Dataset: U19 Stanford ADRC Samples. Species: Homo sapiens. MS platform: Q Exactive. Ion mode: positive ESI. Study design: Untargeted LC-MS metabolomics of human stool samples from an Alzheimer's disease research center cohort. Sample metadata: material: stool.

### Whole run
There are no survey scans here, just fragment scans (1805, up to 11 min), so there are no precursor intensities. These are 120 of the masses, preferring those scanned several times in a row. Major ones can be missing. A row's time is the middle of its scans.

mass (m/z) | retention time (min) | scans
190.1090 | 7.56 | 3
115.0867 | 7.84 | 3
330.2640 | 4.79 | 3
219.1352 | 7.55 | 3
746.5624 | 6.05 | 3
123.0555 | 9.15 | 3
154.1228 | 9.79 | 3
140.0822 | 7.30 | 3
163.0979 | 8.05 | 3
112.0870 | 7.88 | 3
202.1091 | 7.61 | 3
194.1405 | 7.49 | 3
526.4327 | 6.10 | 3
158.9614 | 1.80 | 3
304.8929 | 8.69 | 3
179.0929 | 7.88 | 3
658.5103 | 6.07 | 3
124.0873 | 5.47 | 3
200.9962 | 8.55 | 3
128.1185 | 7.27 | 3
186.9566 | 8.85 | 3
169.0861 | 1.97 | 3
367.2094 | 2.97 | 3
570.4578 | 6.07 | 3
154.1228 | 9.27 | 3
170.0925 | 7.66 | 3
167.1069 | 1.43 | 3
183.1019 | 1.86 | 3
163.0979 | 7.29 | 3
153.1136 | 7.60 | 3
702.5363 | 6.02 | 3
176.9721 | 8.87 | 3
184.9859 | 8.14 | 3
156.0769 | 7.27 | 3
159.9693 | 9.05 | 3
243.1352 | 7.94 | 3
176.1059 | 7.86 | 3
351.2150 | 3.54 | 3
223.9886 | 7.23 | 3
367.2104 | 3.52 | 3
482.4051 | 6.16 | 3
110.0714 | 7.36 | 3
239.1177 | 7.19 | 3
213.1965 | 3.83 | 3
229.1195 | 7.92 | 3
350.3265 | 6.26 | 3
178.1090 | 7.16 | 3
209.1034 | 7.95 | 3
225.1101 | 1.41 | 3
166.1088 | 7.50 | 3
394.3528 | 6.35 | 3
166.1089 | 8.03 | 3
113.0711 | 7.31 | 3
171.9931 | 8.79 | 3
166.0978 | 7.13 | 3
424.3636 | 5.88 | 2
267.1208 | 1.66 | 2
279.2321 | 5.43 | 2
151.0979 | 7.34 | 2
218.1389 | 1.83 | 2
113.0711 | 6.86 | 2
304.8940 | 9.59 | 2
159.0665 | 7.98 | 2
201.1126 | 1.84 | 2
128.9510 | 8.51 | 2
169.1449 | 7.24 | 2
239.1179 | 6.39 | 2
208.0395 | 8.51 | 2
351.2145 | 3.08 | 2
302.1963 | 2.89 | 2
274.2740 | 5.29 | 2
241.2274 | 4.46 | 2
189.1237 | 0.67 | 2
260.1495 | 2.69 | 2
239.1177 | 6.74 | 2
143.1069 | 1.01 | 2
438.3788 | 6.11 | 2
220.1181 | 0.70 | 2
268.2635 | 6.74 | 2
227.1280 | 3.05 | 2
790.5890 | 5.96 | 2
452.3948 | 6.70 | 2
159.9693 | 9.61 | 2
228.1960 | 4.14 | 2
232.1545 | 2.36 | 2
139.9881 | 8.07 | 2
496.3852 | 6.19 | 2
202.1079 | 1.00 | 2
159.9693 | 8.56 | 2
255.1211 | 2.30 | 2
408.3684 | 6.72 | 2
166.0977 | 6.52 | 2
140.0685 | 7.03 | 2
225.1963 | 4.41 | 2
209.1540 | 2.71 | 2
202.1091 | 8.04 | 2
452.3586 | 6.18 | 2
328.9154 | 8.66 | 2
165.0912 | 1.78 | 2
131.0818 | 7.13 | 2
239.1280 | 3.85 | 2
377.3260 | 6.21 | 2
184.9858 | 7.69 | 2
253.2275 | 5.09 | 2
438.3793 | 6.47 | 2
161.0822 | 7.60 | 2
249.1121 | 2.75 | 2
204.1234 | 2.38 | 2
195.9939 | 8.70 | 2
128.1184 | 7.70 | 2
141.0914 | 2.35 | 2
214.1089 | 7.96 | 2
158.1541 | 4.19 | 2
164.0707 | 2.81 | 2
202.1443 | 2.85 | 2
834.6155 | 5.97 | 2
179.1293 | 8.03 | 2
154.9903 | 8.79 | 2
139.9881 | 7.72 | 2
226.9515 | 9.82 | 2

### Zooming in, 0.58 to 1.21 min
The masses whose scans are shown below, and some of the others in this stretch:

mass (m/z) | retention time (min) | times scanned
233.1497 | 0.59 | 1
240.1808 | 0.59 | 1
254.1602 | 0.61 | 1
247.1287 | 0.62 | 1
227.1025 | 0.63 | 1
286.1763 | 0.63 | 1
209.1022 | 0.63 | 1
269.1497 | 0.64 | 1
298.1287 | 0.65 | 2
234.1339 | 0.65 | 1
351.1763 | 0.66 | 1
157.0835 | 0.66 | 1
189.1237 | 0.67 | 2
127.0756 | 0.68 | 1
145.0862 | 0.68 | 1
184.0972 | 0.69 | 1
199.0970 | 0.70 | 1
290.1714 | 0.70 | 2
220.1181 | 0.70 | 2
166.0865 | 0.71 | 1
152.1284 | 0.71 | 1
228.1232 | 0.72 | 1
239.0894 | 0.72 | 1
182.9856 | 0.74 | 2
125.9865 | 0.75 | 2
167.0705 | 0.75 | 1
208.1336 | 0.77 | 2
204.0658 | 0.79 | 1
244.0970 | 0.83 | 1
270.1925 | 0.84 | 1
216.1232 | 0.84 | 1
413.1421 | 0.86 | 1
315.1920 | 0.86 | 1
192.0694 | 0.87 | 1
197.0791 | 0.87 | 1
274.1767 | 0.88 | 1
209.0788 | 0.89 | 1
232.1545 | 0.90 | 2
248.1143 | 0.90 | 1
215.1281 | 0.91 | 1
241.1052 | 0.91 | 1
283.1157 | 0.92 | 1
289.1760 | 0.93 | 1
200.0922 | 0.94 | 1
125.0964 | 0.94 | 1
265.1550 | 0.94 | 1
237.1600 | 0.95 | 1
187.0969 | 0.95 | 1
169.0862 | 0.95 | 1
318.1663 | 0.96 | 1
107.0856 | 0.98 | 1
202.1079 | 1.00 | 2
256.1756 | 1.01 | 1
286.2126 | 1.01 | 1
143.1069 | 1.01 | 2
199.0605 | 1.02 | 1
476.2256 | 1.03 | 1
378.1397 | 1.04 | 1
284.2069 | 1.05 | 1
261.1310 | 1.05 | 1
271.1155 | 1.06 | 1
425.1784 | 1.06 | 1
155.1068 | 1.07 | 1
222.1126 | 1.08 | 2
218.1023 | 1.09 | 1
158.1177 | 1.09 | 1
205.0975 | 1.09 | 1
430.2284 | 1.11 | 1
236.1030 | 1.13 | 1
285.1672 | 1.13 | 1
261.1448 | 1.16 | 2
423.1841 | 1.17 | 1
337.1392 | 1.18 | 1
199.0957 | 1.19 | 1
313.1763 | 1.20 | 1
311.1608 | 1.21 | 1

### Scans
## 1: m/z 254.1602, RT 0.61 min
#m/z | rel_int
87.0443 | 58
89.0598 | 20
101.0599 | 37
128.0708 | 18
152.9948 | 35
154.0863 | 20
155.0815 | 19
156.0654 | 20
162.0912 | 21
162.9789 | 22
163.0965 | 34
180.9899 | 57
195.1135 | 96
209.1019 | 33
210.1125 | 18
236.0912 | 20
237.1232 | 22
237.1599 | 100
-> Ion formula probably C10H24NO6+. This spectrum alone may not be enough to confirm it.

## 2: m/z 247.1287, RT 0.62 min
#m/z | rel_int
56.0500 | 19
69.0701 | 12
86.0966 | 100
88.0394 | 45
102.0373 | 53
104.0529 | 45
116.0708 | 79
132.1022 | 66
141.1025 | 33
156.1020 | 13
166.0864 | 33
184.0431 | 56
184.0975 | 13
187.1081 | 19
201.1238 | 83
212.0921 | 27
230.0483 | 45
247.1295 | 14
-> Tentatively Asp-Ile, CCC(C)C(NC(=O)C(N)CC(=O)O)C(=O)O or a related isomer (C10H18N2O5, [M+H]+). Likely class: Carboxylic acids and derivatives.
Peaks:
  56.0500: C3H6N+
  69.0701: C5H9+
  86.0966: C5H12N+
  88.0394: C3H6NO2+
  116.0708: C5H10NO2+
  132.1022: C6H14NO2+
  141.1025: C7H13N2O+
  156.1020: C8H14NO2+
  166.0864: C9H12NO2+
  184.0975: C9H14NO3+
  187.1081: C8H15N2O3+
  201.1238: C9H17N2O3+
  212.0921: C10H14NO4+
  247.1295: C10H19N2O5+ (precursor)

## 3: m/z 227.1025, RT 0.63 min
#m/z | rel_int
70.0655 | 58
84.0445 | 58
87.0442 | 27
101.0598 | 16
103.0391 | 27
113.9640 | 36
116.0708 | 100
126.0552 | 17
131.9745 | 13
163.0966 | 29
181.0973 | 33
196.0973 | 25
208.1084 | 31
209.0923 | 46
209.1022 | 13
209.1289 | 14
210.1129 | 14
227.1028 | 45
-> Ion formula C10H15N2O4+; adduct and structure open. Likely class: Carboxylic acids and derivatives. Possibly formed in the source.
Peaks:
  70.0655: C4H8N+
  84.0445: C4H6NO+
  87.0442: C4H7O2+
  101.0598: C5H9O2+
  103.0391: C4H7O3+
  116.0708: C5H10NO2+
  126.0552: C6H8NO2+
  181.0973: C9H13N2O2+
  209.0923: C10H13N2O3+
  227.1028: C10H15N2O4+ (precursor)

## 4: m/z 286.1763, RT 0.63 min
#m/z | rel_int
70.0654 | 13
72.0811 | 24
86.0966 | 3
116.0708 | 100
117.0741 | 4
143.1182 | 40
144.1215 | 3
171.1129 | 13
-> Tentatively Ala-Val-Pro, CC(N)C(=O)NC(C(=O)N1CCCC1C(=O)O)C(C)C or a related isomer (C13H23N3O4, [M+H]+).
Possible structures for C13H23N3O4 [M+H]+ (probability):
  Ala-Val-Pro, CC(N)C(=O)NC(C(=O)N1CCCC1C(=O)O)C(C)C, p=32%
  Val-Ala-Pro, CC(NC(=O)C(N)C(C)C)C(=O)N1CCCC1C(=O)O, p=4%
  CC(C)CC(N)C(=O)NCC(=O)N1CCCC1C(=O)O, p=4%
  something else, p=60%
Peaks:
  70.0654: C4H8N+
  72.0811: C4H10N+
  116.0708: C5H10NO2+
  143.1182: C7H15N2O+
  171.1129: C8H15N2O2+

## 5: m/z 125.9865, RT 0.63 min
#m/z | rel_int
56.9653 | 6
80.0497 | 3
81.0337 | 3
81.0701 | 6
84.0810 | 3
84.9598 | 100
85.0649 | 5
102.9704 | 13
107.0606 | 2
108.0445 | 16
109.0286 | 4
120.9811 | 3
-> Likely calcium adduct ion: CaC3H4NO2+.

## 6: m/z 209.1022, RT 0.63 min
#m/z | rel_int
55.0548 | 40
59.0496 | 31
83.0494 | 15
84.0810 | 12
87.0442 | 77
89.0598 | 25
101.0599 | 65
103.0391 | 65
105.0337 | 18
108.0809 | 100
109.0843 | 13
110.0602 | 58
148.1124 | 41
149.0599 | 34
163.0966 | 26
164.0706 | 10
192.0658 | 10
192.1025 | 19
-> Precursor loses CH2O2 to 163.0966. Low-mass fragments fit 163.0966 C7H15O4+, 110.0602 C6H8NO+, 108.0809 C7H10N+, 103.0391 C4H7O3+, 101.0599 C5H9O2+, 89.0598 C4H9O2+, 87.0442 C4H7O2+, 84.0810 C5H10N+, 59.0496 C3H7O+, 55.0548 C4H7+. Possible markers: 89.0598 (polyethylene glycol unit). No formula scored well. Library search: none.

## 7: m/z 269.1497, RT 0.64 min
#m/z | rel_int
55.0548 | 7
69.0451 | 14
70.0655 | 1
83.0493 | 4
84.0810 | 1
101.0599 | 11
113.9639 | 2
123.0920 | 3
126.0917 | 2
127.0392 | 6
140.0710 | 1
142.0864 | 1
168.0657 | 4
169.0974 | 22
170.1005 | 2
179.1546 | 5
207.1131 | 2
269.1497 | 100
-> Likely formula C13H20N2O4 ([M+H]+, ion C13H21N2O4+). This scan alone may not settle the call.
Peaks:
  55.0548: C4H7+
  69.0451: C3H5N2+
  70.0655: C4H8N+
  83.0493: C5H7O+
  84.0810: C5H10N+
  101.0599: C5H9O2+
  123.0920: C7H11N2+
  126.0917: C7H12NO+
  127.0392: C6H7O3+
  140.0710: C7H10NO2+
  142.0864: C7H12NO2+
  168.0657: C8H10NO3+
  169.0974: C8H13N2O2+
  179.1546: C11H19N2+
  207.1131: C11H15N2O2+
  269.1497: C13H21N2O4+ (precursor)

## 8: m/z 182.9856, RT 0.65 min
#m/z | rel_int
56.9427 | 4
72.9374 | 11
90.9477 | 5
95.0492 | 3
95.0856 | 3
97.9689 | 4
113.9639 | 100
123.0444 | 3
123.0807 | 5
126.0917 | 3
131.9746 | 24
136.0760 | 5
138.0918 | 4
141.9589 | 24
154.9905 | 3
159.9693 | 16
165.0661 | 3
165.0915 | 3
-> Likely inorganic or metal-containing ion.

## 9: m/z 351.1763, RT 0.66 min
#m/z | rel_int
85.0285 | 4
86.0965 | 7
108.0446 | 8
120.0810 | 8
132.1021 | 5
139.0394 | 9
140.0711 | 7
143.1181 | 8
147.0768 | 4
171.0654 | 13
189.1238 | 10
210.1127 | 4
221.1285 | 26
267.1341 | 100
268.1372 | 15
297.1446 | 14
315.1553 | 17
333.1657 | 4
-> Likely formula C14H26N2O8 ([M+H]+, ion C14H27N2O8+). Likely class: Carboxylic acids and derivatives.
Peaks:
  86.0965: C5H12N+
  108.0446: C6H6NO+
  120.0810: C8H10N+
  132.1021: C6H14NO2+
  139.0394: C7H7O3+
  140.0711: C7H10NO2+
  143.1181: C7H15N2O+
  171.0654: C8H11O4+
  189.1238: C8H17N2O3+
  210.1127: C11H16NO3+
  221.1285: C12H17N2O2+
  267.1341: C13H19N2O4+
  297.1446: C14H21N2O5+
  315.1553: C14H23N2O6+
  333.1657: C14H25N2O7+

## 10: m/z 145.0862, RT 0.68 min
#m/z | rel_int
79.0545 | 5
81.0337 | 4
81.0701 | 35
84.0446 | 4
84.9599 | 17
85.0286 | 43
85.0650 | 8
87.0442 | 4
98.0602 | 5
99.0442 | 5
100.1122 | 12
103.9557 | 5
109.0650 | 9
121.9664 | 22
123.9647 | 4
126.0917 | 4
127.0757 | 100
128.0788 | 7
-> Likely formula C7H12O3 ([M+H]+, ion C7H13O3+).
Possible structures for C7H12O3 [M+H]+ (probability):
  3-(oxolan-2-yl)propanoic acid, O=C(O)CCC1CCCO1, p=6%
  5-(2-hydroxypropyl)oxolan-2-one, CC(O)CC1CCC(=O)O1, p=4%
  something else, p=90%
Peaks:
  79.0545: C6H7+
  81.0337: C5H5O+
  81.0701: C6H9+
  85.0286: C4H5O2+
  85.0650: C5H9O+
  87.0442: C4H7O2+
  99.0442: C5H7O2+
  109.0650: C7H9O+
  127.0757: C7H11O2+

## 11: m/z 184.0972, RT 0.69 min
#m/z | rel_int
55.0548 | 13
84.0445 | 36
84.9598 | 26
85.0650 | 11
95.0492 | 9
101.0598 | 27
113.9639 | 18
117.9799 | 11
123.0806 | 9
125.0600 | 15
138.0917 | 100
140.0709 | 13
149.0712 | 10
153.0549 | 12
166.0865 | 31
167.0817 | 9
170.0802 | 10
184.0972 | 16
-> Ion formula C9H14NO3+; adduct and structure open.
Peaks:
  55.0548: C4H7+
  84.0445: C4H6NO+
  85.0650: C5H9O+
  95.0492: C6H7O+
  101.0598: C5H9O2+
  123.0806: C8H11O+
  125.0600: C7H9O2+
  138.0917: C8H12NO+
  140.0709: C7H10NO2+
  153.0549: C8H9O3+
  166.0865: C9H12NO2+
  184.0972: C9H14NO3+ (precursor)

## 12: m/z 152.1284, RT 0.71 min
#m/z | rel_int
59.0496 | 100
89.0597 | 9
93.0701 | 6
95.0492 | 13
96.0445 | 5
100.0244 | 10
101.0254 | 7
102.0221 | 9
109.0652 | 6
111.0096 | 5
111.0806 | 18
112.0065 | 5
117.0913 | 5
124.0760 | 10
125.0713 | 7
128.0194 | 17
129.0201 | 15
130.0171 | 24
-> Likely formula C6H14O3 ([M+NH4]+, ion C6H18NO3+). Likely class: Organooxygen compounds.
Possible structures for C6H14O3 [M+NH4]+ (probability):
  poly(propylene glycol) macromolecule, CC(O)COC(C)CO, p=11%
  1,1'-oxydi-2-propanol, CC(O)COCC(C)O, p=7%
  something else, p=82%
Peaks:
  59.0496: C3H7O+
  89.0597: C4H9O2+
  117.0913: C6H13O2+

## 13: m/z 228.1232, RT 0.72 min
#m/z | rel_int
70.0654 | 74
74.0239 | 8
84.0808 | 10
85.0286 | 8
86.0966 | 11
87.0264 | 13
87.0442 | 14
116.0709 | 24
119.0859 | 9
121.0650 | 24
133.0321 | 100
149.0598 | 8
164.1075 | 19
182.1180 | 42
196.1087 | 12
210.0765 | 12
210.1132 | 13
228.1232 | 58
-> Likely formula C11H17NO4 ([M+H]+, ion C11H18NO4+). This scan alone may not settle the call.
Peaks:
  70.0654: C4H8N+
  74.0239: C2H4NO2+
  84.0808: C5H10N+
  85.0286: C4H5O2+
  86.0966: C5H12N+
  87.0442: C4H7O2+
  116.0709: C5H10NO2+
  119.0859: C9H11+
  121.0650: C8H9O+
  149.0598: C9H9O2+
  164.1075: C10H14NO+
  182.1180: C10H16NO2+
  210.1132: C11H16NO3+
  228.1232: C11H18NO4+ (precursor)

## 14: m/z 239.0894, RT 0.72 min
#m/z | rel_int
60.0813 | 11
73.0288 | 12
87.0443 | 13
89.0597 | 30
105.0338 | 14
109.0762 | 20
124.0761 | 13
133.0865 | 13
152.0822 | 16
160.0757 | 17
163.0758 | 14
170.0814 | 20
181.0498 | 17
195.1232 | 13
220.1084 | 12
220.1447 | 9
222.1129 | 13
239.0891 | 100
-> Ion formula probably C10H16NaO5+. Another ion of the same compound would help confirm this.

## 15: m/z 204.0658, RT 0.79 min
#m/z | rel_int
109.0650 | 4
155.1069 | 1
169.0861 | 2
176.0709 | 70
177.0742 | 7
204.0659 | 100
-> Ion formula C11H10NO3+; adduct and structure open. Another ion of the same compound would help confirm this.
Peaks:
  176.0709: C10H10NO2+
  204.0659: C11H10NO3+ (precursor)

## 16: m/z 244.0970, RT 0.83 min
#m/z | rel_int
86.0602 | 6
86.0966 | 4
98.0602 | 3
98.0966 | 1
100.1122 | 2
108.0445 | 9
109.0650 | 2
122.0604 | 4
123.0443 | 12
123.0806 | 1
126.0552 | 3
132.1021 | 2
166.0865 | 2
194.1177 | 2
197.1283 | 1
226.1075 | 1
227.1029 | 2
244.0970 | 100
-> Ion formula C14H14NO3+; adduct and structure open.
Peaks:
  86.0602: C4H8NO+
  98.0602: C5H8NO+
  108.0445: C6H6NO+
  109.0650: C7H9O+
  122.0604: C7H8NO+
  123.0443: C7H7O2+
  123.0806: C8H11O+
  126.0552: C6H8NO2+
  244.0970: C14H14NO3+ (precursor)

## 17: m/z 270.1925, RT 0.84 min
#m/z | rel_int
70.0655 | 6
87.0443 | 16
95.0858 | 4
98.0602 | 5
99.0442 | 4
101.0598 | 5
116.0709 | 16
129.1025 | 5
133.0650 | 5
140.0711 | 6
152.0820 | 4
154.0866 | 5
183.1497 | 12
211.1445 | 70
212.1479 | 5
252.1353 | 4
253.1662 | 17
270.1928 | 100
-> Likely formula C12H23N5O2 ([M+H]+, ion C12H24N5O2+).
Possible structures for C12H23N5O2 [M+H]+ (probability):
  cyclo(L-Leu-Arg), CC(C)CC1NC(=O)C(CCCNC(=N)N)NC1=O, p=36%
  CCC(C)C1NC(=O)C(CCCNC(=N)N)NC1=O (in silico), p=8%
  something else, p=56%
Peaks:
  70.0655: C4H8N+
  87.0443: C4H7O2+
  95.0858: C7H11+
  98.0602: C5H8NO+
  99.0442: C5H7O2+
  101.0598: C5H9O2+
  116.0709: C5H10NO2+
  129.1025: C6H13N2O+
  133.0650: C9H9O+
  140.0711: C7H10NO2+
  152.0820: C7H10N3O+
  154.0866: C8H12NO2+
  183.1497: C10H19N2O+
  211.1445: C11H19N2O2+
  253.1662: C12H21N4O2+
  270.1928: C12H24N5O2+ (precursor)

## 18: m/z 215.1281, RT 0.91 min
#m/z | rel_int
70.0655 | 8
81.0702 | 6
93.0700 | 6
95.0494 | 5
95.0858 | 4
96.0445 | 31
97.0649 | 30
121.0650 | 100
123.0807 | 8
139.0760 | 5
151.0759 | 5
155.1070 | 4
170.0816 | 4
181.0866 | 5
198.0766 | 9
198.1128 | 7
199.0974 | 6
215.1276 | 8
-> Likely formula C11H18O4 ([M+H]+, ion C11H19O4+).
Peaks:
  81.0702: C6H9+
  93.0700: C7H9+
  95.0494: C6H7O+
  95.0858: C7H11+
  97.0649: C6H9O+
  121.0650: C8H9O+
  123.0807: C8H11O+
  139.0760: C8H11O2+
  151.0759: C9H11O2+
  181.0866: C10H13O3+
  199.0974: C10H15O4+
  215.1276: C11H19O4+ (precursor)

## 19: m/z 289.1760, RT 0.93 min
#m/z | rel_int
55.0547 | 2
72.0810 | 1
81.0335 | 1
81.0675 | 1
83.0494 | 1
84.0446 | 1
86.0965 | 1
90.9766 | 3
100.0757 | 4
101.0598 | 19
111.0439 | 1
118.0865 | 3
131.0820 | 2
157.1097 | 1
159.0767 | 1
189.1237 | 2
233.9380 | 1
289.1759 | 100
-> Ion formula C13H25N2O5+; adduct and structure open.
Peaks:
  55.0547: C4H7+
  72.0810: C4H10N+
  81.0335: C5H5O+
  83.0494: C5H7O+
  84.0446: C4H6NO+
  86.0965: C5H12N+
  100.0757: C5H10NO+
  101.0598: C5H9O2+
  111.0439: C6H7O2+
  118.0865: C5H12NO2+
  131.0820: C5H11N2O2+
  159.0767: C6H11N2O3+
  189.1237: C8H17N2O3+
  289.1759: C13H25N2O5+ (precursor)

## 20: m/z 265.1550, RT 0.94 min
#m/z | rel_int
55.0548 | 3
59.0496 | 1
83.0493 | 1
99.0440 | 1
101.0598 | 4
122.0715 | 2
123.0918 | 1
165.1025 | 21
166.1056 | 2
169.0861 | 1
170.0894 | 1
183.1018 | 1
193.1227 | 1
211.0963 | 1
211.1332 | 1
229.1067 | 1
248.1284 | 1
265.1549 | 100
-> Ion formula C14H21N2O3+; adduct and structure open.
Peaks:
  55.0548: C4H7+
  59.0496: C3H7O+
  83.0493: C5H7O+
  101.0598: C5H9O2+
  165.1025: C9H13N2O+
  169.0861: C9H13O3+
  193.1227: C12H17O2+
  248.1284: C14H18NO3+
  265.1549: C14H21N2O3+ (precursor)

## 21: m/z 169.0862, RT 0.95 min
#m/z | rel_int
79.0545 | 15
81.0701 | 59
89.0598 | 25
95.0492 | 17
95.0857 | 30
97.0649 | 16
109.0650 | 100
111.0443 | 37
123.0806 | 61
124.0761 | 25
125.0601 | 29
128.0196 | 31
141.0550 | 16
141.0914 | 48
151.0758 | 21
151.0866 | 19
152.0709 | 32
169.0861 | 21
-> Ion formula C9H13O3+; adduct and structure open.
Peaks:
  79.0545: C6H7+
  81.0701: C6H9+
  89.0598: C4H9O2+
  95.0492: C6H7O+
  95.0857: C7H11+
  97.0649: C6H9O+
  109.0650: C7H9O+
  111.0443: C6H7O2+
  123.0806: C8H11O+
  125.0601: C7H9O2+
  141.0550: C7H9O3+
  141.0914: C8H13O2+
  151.0758: C9H11O2+
  169.0861: C9H13O3+ (precursor)

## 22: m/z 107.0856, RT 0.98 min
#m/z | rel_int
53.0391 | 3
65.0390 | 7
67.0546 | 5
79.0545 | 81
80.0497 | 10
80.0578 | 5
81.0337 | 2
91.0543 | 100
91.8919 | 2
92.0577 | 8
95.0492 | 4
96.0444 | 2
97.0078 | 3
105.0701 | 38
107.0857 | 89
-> Ion formula C8H11+; adduct and structure open.
Peaks:
  65.0390: C5H5+
  67.0546: C5H7+
  79.0545: C6H7+
  91.0543: C7H7+
  107.0857: C8H11+ (precursor)

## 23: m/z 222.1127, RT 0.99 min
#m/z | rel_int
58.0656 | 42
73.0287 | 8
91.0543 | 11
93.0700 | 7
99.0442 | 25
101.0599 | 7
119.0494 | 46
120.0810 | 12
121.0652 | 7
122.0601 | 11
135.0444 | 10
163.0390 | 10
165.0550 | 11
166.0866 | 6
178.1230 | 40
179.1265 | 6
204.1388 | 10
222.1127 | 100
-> Ion formula C12H16NO3+; adduct and structure open.
Peaks:
  58.0656: C3H8N+
  73.0287: C3H5O2+
  91.0543: C7H7+
  93.0700: C7H9+
  99.0442: C5H7O2+
  101.0599: C5H9O2+
  119.0494: C8H7O+
  120.0810: C8H10N+
  121.0652: C8H9O+
  122.0601: C7H8NO+
  135.0444: C8H7O2+
  163.0390: C9H7O3+
  165.0550: C9H9O3+
  166.0866: C9H12NO2+
  178.1230: C11H16NO+
  222.1127: C12H16NO3+ (precursor)

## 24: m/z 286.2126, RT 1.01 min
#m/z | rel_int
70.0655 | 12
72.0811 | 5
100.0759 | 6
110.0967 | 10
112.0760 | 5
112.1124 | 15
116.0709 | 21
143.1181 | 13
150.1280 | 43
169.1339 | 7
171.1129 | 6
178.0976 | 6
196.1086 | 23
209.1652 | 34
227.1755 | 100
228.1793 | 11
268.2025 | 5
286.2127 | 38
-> Ion formula probably C14H28N3O3+.
Peaks:
  70.0655: C4H8N+
  72.0811: C4H10N+
  100.0759: C5H10NO+
  110.0967: C7H12N+
  112.0760: C6H10NO+
  112.1124: C7H14N+
  116.0709: C5H10NO2+
  143.1181: C7H15N2O+
  150.1280: C10H16N+
  169.1339: C9H17N2O+
  171.1129: C8H15N2O2+
  209.1652: C12H21N2O+
  227.1755: C12H23N2O2+
  268.2025: C14H26N3O2+
  286.2127: C14H28N3O3+ (precursor)

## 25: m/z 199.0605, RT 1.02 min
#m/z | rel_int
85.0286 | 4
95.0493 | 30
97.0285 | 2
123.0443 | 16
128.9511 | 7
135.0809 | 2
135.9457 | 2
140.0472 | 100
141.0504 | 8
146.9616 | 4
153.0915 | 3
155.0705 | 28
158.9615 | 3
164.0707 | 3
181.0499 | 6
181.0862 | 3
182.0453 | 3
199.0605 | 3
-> Formula C9H10O5, ion [M+H]+. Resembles Syringic acid (COc1cc(C(=O)O)cc(OC)c1O) but not peak for peak; possibly an isomer.
Peaks:
  95.0493: C6H7O+
  123.0443: C7H7O2+
  140.0472: C7H8O3+•
  155.0705: C8H11O3+
  181.0499: C9H9O4+
  199.0605: C9H11O5+ (precursor)

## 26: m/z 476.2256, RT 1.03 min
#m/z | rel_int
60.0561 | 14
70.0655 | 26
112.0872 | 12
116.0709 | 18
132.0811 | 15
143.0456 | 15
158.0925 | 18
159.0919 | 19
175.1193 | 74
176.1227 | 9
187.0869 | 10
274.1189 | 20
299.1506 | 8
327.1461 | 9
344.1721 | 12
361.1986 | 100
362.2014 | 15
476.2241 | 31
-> Ion formula probably C21H30N7O6+.
Possible structures for C21H29N7O6 [M+H]+ (probability):
  NC(N)=NCCCC(NC(=O)C(Cc1c[nH]c2ccccc12)NC(=O)C(N)CC(=O)O)C(=O)O, p=31%
  NC(N)=NCCCC(NC(=O)C(CC(=O)O)NC(=O)C(N)Cc1c[nH]c2ccccc12)C(=O)O, p=13%
  something else, p=56%
Peaks:
  70.0655: C4H8N+
  112.0872: C5H10N3+
  116.0709: C5H10NO2+
  132.0811: C9H10N+
  143.0456: C5H7N2O3+
  158.0925: C6H12N3O2+
  159.0919: C10H11N2+
  175.1193: C6H15N4O2+
  187.0869: C11H11N2O+
  274.1189: C14H16N3O3+
  299.1506: C16H19N4O2+
  327.1461: C17H19N4O3+
  344.1721: C17H22N5O3+
  361.1986: C17H25N6O3+
  476.2241: C21H30N7O6+ (precursor)

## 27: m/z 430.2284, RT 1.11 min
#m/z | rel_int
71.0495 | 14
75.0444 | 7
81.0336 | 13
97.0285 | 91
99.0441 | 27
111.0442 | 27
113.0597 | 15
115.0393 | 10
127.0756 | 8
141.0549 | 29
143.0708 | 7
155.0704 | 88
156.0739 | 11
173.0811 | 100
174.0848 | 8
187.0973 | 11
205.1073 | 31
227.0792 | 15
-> Likely formula C17H32O11 ([M+NH4]+, ion C17H36NO11+).
Peaks:
  71.0495: C4H7O+
  75.0444: C3H7O2+
  81.0336: C5H5O+
  97.0285: C5H5O2+
  99.0441: C5H7O2+
  111.0442: C6H7O2+
  113.0597: C6H9O2+
  115.0393: C5H7O3+
  127.0756: C7H11O2+
  141.0549: C7H9O3+
  143.0708: C7H11O3+
  155.0704: C8H11O3+
  173.0811: C8H13O4+
  187.0973: C9H15O4+
  205.1073: C9H17O5+
  227.0792: C10H13NO5+•

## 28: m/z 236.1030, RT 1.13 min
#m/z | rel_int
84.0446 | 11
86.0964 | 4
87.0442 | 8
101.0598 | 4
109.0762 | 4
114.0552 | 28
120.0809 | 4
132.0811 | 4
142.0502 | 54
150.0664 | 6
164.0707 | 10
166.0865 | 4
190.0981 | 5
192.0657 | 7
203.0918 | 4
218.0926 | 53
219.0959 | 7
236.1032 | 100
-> Likely formula C11H13N3O3 ([M+H]+, ion C11H14N3O3+).
Possible structures for C11H13N3O3 [M+H]+ (probability):
  4-[(2-oxo-1,3-dihydrobenzimidazol-5-yl)amino]butanoic acid, O=C(O)CCCNc1ccc2[nH]c(=O)[nH]c2c1, p=17%
  something else, p=83%
Peaks:
  84.0446: C4H6NO+
  87.0442: C4H7O2+
  101.0598: C5H9O2+
  109.0762: C6H9N2+
  114.0552: C5H8NO2+
  120.0809: C8H10N+
  132.0811: C9H10N+
  142.0502: C6H8NO3+
  150.0664: C7H8N3O+
  164.0707: C9H10NO2+
  166.0865: C9H12NO2+
  190.0981: C10H12N3O+
  192.0657: C10H10NO3+
  218.0926: C11H12N3O2+
  236.1032: C11H14N3O3+ (precursor)

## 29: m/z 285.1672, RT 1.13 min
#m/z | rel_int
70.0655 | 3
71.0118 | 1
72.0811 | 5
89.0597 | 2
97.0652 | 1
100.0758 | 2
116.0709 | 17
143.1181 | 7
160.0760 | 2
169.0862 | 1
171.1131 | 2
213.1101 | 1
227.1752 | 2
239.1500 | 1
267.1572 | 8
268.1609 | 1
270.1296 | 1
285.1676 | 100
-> Formula C11H20N6O3 ([M+H]+), rings plus double bonds: 5. No structure assigned.
Peaks:
  70.0655: C4H8N+
  72.0811: C4H10N+
  97.0652: C6H9O+
  100.0758: C5H10NO+
  116.0709: C5H10NO2+
  143.1181: C7H15N2O+
  171.1131: C8H15N2O2+
  213.1101: C7H13N6O2+
  267.1572: C11H19N6O2+
  285.1676: C11H21N6O3+ (precursor)

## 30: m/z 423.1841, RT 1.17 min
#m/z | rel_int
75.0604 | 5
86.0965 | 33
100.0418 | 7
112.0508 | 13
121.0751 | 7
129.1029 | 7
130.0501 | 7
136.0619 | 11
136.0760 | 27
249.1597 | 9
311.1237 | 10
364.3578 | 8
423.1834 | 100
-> Low-mass fragments fit 136.0760 C8H10NO+, 136.0619 C5H6N5+, 130.0501 C5H8NO3+, 129.1029 C6H13N2O+, 112.0508 C4H6N3O+, 86.0965 C5H12N+. Possible markers: 136.0760 (tyrosine immonium), 136.0619 (protonated adenine), 86.0965 (leucine or isoleucine immonium). No formula scored well. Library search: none.

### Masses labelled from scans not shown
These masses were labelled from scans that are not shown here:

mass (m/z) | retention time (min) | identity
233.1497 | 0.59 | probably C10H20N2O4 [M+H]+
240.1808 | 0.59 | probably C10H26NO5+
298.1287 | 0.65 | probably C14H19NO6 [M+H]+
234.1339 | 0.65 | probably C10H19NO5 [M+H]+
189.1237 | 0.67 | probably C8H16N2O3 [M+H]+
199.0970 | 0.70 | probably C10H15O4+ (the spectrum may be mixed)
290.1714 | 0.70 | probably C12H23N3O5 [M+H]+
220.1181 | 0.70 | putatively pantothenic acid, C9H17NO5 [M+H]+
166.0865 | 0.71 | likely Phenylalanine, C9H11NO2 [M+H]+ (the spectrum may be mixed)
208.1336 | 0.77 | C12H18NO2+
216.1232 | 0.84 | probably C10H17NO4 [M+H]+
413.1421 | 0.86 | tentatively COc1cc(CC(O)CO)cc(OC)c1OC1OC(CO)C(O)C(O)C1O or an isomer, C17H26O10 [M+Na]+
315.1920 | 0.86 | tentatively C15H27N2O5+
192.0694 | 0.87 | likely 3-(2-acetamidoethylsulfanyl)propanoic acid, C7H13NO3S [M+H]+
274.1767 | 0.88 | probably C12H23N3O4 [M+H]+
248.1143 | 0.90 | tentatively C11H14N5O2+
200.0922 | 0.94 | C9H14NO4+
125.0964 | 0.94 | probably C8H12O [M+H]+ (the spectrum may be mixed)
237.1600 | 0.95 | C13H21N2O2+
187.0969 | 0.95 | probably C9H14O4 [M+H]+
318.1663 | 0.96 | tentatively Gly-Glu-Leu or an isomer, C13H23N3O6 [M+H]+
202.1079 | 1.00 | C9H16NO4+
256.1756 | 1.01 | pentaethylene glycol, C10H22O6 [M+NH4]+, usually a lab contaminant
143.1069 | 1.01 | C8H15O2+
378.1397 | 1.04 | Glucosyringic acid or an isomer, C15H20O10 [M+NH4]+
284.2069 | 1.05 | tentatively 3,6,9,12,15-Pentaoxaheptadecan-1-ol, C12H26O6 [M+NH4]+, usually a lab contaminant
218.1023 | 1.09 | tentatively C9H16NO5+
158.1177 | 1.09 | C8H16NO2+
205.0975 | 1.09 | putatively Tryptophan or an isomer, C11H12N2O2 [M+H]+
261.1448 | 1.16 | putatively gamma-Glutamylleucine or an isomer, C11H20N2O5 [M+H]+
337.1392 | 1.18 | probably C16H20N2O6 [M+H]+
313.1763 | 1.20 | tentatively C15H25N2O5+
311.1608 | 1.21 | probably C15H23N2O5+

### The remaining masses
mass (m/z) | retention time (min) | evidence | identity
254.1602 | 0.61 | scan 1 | tentatively C10H24NO6+
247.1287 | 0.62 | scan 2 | tentatively Asp-Ile or an isomer, C10H18N2O5 [M+H]+
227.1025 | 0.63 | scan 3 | C10H15N2O4+
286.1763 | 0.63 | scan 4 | tentatively Ala-Val-Pro or an isomer, C13H23N3O4 [M+H]+
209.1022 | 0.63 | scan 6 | no label
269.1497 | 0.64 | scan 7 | probably C13H20N2O4 [M+H]+
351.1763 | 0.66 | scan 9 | probably C14H26N2O8 [M+H]+
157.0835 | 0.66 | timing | probably [M+Na]+ of the molecule that gives 152.1284 (C6H14O3)
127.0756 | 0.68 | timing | probably [M+H-H2O]+ of the molecule that gives 145.0862 (C7H12O3)
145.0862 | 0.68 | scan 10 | probably C7H12O3 [M+H]+
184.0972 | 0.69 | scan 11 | C9H14NO3+
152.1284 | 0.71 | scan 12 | probably C6H14O3 [M+NH4]+
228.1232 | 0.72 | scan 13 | probably C11H17NO4 [M+H]+
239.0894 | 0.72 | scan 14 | tentatively C10H16NaO5+
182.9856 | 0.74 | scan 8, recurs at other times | probably an inorganic or metal-containing ion (perhaps background, or a peak's tail)
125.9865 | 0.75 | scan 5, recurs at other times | probably a calcium adduct ion (perhaps background, or a peak's tail)
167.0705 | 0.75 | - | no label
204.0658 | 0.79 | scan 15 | probably C11H10NO3+
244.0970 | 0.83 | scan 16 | C14H14NO3+
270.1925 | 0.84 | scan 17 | probably C12H23N5O2 [M+H]+
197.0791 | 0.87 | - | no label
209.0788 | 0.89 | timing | probably [M+Na]+ of the molecule that gives 187.0969 (C9H14O4)
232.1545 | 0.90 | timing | probably [M+NH4]+ of the molecule that gives 215.1281 (C11H18O4)
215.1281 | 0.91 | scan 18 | probably C11H18O4 [M+H]+
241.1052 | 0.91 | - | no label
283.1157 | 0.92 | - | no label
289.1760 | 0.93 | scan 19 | C13H25N2O5+
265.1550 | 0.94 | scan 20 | C14H21N2O3+
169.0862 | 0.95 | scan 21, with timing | probably [M+H-H2O]+ of the molecule that gives 187.0969 (C9H14O4)
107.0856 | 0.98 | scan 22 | C8H11+
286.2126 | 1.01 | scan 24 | tentatively C14H28N3O3+
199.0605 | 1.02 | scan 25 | tentatively Syringic acid or an isomer, C9H10O5 [M+H]+
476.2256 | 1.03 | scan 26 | tentatively C21H30N7O6+
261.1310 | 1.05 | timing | probably [M+Na]+ of the molecule that gives 256.1756 (pentaethylene glycol), usually a lab contaminant
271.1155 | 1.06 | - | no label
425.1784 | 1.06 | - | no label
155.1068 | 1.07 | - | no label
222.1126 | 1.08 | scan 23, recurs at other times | C12H16NO3+ (perhaps background, or a peak's tail)
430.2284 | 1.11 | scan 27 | probably C17H32O11 [M+NH4]+
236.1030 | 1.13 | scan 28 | probably C11H13N3O3 [M+H]+
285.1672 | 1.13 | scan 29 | probably C11H20N6O3 [M+H]+
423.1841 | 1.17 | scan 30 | no label
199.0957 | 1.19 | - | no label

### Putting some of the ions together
- At 0.68 min, 2 masses probably come from one molecule, C7H12O3: 145.0862 [M+H]+ and 127.0756 [M+H-H2O]+.
- At 0.71 min, 2 masses probably come from one molecule, C6H14O3: 152.1284 [M+NH4]+ and 157.0835 [M+Na]+.
- At 0.91 min, 2 masses probably come from one molecule, C11H18O4: 215.1281 [M+H]+ and 232.1545 [M+NH4]+.
- At 0.95 min, 3 masses probably come from one molecule, C9H14O4: 187.0969 [M+H]+, 209.0788 [M+Na]+ and 169.0862 [M+H-H2O]+.
- At 1.01 min, 2 masses probably come from one molecule, pentaethylene glycol (C10H22O6), usually a lab contaminant: 256.1756 [M+NH4]+ and 261.1310 [M+Na]+.